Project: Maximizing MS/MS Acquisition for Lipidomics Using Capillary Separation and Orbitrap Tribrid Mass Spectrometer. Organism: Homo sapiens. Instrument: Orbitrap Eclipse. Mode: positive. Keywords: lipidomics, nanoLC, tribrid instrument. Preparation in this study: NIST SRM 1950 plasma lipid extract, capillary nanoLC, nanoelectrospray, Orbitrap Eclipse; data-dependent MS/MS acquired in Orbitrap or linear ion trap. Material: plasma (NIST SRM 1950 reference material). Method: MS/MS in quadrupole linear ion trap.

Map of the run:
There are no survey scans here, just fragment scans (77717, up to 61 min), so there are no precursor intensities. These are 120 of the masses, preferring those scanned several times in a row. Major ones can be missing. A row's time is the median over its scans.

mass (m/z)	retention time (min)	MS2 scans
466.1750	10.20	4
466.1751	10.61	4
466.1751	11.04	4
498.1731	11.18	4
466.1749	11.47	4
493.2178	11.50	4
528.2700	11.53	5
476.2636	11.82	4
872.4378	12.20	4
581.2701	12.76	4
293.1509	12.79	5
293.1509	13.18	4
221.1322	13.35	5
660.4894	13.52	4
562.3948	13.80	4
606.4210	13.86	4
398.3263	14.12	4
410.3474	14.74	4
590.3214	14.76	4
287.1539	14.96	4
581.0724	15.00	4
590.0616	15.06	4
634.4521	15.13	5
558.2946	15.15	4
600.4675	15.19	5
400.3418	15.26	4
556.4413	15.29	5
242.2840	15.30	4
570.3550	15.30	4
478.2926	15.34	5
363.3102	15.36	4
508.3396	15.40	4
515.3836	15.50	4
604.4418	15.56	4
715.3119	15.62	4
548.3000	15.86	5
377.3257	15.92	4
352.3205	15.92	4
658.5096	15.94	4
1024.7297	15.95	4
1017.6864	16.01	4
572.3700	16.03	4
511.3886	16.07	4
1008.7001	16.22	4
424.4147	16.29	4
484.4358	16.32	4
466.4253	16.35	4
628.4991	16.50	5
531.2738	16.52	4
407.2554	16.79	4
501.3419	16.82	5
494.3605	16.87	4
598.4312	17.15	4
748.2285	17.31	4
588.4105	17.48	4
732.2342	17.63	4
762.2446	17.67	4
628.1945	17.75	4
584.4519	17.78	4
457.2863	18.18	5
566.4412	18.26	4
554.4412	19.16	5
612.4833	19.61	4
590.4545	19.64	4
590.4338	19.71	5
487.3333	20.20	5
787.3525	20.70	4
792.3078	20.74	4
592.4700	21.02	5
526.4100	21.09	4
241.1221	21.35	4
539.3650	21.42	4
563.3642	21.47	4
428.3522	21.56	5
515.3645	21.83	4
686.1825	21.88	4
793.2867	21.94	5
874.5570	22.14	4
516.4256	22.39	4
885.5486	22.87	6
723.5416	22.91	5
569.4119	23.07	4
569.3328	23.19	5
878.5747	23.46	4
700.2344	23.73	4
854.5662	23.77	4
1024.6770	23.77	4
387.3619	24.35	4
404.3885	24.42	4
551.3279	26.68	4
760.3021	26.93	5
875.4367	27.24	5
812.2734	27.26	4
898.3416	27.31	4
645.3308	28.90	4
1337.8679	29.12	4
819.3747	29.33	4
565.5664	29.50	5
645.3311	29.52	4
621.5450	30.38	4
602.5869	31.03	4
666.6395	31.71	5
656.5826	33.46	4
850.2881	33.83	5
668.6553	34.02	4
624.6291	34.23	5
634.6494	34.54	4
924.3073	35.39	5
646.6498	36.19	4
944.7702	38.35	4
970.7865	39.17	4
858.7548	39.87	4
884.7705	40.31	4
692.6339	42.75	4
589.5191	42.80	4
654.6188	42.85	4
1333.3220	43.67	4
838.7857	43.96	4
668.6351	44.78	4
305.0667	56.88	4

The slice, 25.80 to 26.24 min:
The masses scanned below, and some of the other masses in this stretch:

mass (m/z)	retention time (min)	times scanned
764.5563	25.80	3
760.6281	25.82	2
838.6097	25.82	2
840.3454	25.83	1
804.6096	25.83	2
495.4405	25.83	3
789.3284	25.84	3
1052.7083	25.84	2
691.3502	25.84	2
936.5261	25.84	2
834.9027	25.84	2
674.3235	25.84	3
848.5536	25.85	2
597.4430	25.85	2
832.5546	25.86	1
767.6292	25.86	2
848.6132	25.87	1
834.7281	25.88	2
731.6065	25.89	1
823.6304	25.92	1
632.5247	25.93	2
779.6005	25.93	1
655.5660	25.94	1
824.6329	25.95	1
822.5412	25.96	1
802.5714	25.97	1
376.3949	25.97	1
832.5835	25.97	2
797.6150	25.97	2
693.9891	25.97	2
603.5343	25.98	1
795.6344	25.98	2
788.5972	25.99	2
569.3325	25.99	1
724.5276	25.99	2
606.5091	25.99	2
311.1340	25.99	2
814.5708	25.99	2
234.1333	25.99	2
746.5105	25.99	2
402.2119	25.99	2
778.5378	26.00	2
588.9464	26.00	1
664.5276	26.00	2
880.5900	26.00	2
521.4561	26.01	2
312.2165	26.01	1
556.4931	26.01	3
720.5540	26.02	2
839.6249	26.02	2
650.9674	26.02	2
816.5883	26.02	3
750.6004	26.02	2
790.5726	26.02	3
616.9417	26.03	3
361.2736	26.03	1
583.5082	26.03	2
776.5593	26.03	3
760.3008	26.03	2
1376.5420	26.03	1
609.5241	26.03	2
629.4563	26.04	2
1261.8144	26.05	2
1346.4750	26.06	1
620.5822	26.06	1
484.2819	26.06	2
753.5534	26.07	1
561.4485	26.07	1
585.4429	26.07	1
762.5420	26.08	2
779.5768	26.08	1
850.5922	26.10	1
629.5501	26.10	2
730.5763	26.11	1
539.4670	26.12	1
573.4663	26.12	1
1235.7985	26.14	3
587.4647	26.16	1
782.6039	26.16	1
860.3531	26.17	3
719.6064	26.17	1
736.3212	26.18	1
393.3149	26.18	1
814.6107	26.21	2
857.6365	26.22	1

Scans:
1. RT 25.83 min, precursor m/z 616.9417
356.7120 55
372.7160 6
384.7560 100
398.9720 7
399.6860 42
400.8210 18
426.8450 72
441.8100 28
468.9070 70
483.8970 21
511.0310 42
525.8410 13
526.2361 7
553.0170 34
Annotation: Likely inorganic or metal-containing ion.

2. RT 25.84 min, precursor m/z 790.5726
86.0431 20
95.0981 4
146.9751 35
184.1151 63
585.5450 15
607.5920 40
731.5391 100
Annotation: Ion formula probably C44H82NNaO7P+. This scan alone may not settle the call.

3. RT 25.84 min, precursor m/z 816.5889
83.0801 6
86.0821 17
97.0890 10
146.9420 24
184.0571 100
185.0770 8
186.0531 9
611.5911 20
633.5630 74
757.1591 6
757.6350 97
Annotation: Composition C46H84NNaO7P+; not identified further. This scan alone may not settle the call.

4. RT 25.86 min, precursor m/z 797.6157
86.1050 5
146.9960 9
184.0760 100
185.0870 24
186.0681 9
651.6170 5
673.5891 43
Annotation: Ion formula probably C45H86N2O7P+.
Assigned peaks: 184.0760 C12H10NO+; 673.5891 C40H82O5P+

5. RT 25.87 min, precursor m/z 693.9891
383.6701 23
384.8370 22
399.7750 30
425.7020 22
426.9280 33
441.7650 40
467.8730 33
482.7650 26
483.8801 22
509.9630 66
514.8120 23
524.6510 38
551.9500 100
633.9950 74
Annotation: Likely inorganic or metal-containing ion.

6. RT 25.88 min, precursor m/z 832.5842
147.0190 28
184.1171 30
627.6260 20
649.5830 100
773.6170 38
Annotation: Ion formula probably C46H84NNaO8P+. This scan alone may not settle the call.

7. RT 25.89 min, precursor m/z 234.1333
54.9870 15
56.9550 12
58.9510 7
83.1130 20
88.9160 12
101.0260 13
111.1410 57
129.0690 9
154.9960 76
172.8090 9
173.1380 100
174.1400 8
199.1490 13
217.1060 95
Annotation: Mass differences fit NH3 to 217.1060. No confident formula. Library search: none.

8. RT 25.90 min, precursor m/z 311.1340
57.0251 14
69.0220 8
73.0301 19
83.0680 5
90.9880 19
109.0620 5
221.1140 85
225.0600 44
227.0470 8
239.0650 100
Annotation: Likely siloxane background ion. This scan alone may not settle the call.

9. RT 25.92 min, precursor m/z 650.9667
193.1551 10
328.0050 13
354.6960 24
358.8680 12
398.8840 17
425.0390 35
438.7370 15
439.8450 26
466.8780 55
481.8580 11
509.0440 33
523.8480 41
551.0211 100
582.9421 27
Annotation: Likely inorganic or metal-containing ion.

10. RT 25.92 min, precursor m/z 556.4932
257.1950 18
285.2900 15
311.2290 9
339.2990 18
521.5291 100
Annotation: Composition C33H66NO5+; not identified further. This scan alone may not settle the call. Much of the strong signal is not assigned to this ion.

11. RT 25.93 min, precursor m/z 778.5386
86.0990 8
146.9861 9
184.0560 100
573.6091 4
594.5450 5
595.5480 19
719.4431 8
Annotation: Ion formula probably C42H78NNaO8P+. This ion alone may not settle the call.

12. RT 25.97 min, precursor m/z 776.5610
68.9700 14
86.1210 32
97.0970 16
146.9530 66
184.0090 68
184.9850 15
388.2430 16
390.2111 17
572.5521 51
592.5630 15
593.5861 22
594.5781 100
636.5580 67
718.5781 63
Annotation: Ion formula probably C42H81NO9P+. What was isolated is the M+2 isotope of that ion.

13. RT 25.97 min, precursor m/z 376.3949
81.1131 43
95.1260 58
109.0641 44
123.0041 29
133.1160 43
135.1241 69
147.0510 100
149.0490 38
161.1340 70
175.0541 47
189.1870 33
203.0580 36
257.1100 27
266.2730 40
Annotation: No confident formula. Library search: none.

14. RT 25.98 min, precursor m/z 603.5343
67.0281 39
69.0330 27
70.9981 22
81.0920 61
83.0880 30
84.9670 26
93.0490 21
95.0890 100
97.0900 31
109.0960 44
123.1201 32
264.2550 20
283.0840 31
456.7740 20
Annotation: Ion formula probably C39H71O4+. Much of the strong signal is not assigned to this ion.

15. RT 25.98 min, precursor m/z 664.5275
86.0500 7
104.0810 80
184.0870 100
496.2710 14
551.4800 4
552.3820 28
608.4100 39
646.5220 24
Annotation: Ion formula probably C36H75NO7P+.

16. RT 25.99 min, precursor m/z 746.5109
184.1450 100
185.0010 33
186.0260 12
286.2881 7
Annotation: Ion formula probably C43H73NO7P+. This ion alone may not settle the call.

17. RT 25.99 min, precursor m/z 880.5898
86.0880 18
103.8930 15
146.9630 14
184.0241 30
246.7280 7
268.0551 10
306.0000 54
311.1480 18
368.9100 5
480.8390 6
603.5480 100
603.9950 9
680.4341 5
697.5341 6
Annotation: Ion formula probably C45H87NO13P+. This scan alone may not settle the call.
Assigned peaks: 184.0241 C7H6NO5+; 306.0000 C9H9NO9P+; 311.1480 C16H23O6+; 680.4341 C30H67NO13P+; 697.5341 C37H78O9P+

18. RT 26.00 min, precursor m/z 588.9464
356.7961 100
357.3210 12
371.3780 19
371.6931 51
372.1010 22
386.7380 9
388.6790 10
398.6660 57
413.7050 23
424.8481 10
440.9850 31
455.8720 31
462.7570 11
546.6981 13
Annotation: Likely inorganic or metal-containing ion.

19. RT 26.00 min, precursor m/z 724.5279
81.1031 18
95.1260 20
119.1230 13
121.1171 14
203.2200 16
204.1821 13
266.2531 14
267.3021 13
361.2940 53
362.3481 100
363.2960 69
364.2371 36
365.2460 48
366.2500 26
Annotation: Composition C41H75NO7P+; not identified further. This scan alone may not settle the call. Much of the strong signal is not assigned to this ion.

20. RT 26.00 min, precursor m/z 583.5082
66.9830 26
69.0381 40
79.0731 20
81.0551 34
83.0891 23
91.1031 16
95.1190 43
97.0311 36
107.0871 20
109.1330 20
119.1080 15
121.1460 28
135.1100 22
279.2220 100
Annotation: No confident formula. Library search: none.

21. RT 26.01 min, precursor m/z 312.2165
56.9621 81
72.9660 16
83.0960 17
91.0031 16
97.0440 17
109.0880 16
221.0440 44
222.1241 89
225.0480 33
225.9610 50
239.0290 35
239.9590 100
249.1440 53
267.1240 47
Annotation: Ion formula probably C17H30NO4+. Much of the strong signal is not assigned to this ion.

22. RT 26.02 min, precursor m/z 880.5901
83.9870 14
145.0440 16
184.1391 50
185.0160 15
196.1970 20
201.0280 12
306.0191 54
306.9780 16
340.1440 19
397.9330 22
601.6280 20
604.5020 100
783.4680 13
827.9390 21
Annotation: Ion formula probably C45H87NO13P+.

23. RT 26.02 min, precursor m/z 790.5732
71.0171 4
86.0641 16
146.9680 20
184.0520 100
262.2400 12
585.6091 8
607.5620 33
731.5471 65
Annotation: Tentatively the lipid PC O-36:4 (C44H82NO7P, [M+Na]+). This scan alone may not settle the call.

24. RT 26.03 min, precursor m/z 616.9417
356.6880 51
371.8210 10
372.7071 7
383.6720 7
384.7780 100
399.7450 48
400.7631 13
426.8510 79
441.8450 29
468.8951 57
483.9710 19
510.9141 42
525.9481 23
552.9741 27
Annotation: Likely inorganic or metal-containing ion.

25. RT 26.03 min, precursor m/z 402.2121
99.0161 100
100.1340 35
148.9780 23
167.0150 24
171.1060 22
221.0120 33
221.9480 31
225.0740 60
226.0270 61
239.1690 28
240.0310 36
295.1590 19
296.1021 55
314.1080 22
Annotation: Likely siloxane background ion. This scan alone may not settle the call.

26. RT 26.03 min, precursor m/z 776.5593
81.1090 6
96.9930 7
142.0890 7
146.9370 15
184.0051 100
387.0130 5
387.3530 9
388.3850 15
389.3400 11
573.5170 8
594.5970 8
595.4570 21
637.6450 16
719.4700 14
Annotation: Ion formula probably C45H79NO7P+. This scan alone may not settle the call. Much of the strong signal is not assigned to this ion.

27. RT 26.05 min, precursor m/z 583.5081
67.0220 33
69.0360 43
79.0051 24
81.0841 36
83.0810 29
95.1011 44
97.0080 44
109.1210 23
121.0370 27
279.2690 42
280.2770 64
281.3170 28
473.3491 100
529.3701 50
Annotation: No confident formula. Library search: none.

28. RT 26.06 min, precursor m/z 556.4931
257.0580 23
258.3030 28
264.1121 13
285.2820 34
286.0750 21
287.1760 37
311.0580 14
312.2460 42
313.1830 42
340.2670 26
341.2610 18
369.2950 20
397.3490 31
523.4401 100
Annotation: Composition C33H66NO5+; not identified further. This scan alone may not settle the call. Much of the strong signal is not assigned to this ion.

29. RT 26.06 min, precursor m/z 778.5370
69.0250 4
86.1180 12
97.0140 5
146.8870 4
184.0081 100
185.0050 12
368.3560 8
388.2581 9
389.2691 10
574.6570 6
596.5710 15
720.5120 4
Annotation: Ion formula probably C42H78NNaO8P+. This ion alone may not settle the call.

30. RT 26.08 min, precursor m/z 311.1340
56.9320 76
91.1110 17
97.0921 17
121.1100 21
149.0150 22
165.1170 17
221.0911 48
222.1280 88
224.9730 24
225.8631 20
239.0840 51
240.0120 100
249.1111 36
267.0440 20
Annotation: Likely siloxane background ion. This scan alone may not settle the call.

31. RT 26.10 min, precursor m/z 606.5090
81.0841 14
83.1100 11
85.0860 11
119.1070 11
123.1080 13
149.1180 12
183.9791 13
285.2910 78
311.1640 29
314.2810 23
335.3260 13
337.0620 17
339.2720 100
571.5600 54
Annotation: Ion formula probably C37H68NO5+. Much of the strong signal is not assigned to this ion.

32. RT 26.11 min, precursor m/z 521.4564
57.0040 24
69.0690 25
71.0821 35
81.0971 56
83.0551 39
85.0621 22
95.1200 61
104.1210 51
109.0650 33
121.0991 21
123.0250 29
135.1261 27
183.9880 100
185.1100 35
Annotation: Ion formula probably C33H61O4+.

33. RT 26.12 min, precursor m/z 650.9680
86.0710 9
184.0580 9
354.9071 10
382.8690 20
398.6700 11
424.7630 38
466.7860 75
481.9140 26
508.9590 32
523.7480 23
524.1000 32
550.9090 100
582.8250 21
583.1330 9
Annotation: Likely inorganic or metal-containing ion.

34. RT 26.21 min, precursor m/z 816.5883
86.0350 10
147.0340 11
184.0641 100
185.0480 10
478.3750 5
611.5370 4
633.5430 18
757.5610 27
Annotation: Ion formula probably C46H84NNaO7P+. Class: Glycerophospholipids. This scan alone may not settle the call.

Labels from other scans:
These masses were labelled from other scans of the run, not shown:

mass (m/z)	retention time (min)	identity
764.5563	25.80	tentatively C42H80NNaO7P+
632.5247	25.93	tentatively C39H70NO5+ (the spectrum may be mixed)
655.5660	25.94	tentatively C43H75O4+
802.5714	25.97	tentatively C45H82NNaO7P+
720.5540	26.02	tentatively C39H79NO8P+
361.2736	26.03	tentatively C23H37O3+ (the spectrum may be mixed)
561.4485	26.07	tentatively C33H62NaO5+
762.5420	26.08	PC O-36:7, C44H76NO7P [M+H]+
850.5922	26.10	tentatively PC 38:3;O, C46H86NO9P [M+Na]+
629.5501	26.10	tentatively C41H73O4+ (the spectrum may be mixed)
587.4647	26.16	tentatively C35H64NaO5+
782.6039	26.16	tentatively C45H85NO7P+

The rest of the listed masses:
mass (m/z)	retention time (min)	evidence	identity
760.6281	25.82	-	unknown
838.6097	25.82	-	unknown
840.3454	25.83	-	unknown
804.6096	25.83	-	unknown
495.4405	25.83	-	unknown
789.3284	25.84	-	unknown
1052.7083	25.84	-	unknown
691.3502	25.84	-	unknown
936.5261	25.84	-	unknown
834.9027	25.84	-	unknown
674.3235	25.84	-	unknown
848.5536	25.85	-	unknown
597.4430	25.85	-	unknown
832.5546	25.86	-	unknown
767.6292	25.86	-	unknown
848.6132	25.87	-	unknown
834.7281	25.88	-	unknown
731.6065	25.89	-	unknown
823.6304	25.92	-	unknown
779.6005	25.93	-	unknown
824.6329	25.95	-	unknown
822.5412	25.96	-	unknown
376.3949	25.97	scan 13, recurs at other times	unknown (perhaps background, or a peak's tail)
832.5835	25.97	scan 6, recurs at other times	tentatively C46H84NNaO8P+ (perhaps background, or a peak's tail)
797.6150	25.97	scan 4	tentatively C45H86N2O7P+
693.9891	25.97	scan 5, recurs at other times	probably an inorganic or metal-containing ion (perhaps background, or a peak's tail)
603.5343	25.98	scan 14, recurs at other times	tentatively C39H71O4+ (the spectrum may be mixed) (perhaps background, or a peak's tail)
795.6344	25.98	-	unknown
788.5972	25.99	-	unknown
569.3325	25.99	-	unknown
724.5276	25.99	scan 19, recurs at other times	probably C41H75NO7P+ (the spectrum may be mixed) (perhaps background, or a peak's tail)
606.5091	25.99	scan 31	tentatively C37H68NO5+ (the spectrum may be mixed)
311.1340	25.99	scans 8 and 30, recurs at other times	probably a siloxane background ion (perhaps background, or a peak's tail)
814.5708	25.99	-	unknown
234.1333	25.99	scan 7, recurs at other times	unknown (perhaps background, or a peak's tail)
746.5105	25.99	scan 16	tentatively C43H73NO7P+
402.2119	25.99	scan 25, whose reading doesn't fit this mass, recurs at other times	unknown (perhaps background, or a peak's tail)
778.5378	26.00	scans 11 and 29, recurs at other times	tentatively C42H78NNaO8P+ (perhaps background, or a peak's tail)
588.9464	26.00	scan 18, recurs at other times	probably an inorganic or metal-containing ion (perhaps background, or a peak's tail)
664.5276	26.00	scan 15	tentatively C36H75NO7P+
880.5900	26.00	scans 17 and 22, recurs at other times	tentatively C45H87NO13P+ (perhaps background, or a peak's tail)
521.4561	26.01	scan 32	tentatively C33H61O4+
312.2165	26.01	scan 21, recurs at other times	tentatively C17H30NO4+ (the spectrum may be mixed) (perhaps background, or a peak's tail)
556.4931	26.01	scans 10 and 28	probably C33H66NO5+ (the spectrum may be mixed)
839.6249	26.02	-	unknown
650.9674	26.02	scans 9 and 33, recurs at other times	probably an inorganic or metal-containing ion (perhaps background, or a peak's tail)
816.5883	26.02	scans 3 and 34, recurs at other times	probably C46H84NNaO7P+ (perhaps background, or a peak's tail)
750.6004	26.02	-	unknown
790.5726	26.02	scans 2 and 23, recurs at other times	tentatively PC O-36:4, C44H82NO7P [M+Na]+ (perhaps background, or a peak's tail)
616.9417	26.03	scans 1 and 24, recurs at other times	probably an inorganic or metal-containing ion (perhaps background, or a peak's tail)
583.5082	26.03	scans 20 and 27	unknown
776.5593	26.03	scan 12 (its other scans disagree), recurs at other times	perhaps an isotope peak of C42H81NO9P+ (perhaps background, or a peak's tail)
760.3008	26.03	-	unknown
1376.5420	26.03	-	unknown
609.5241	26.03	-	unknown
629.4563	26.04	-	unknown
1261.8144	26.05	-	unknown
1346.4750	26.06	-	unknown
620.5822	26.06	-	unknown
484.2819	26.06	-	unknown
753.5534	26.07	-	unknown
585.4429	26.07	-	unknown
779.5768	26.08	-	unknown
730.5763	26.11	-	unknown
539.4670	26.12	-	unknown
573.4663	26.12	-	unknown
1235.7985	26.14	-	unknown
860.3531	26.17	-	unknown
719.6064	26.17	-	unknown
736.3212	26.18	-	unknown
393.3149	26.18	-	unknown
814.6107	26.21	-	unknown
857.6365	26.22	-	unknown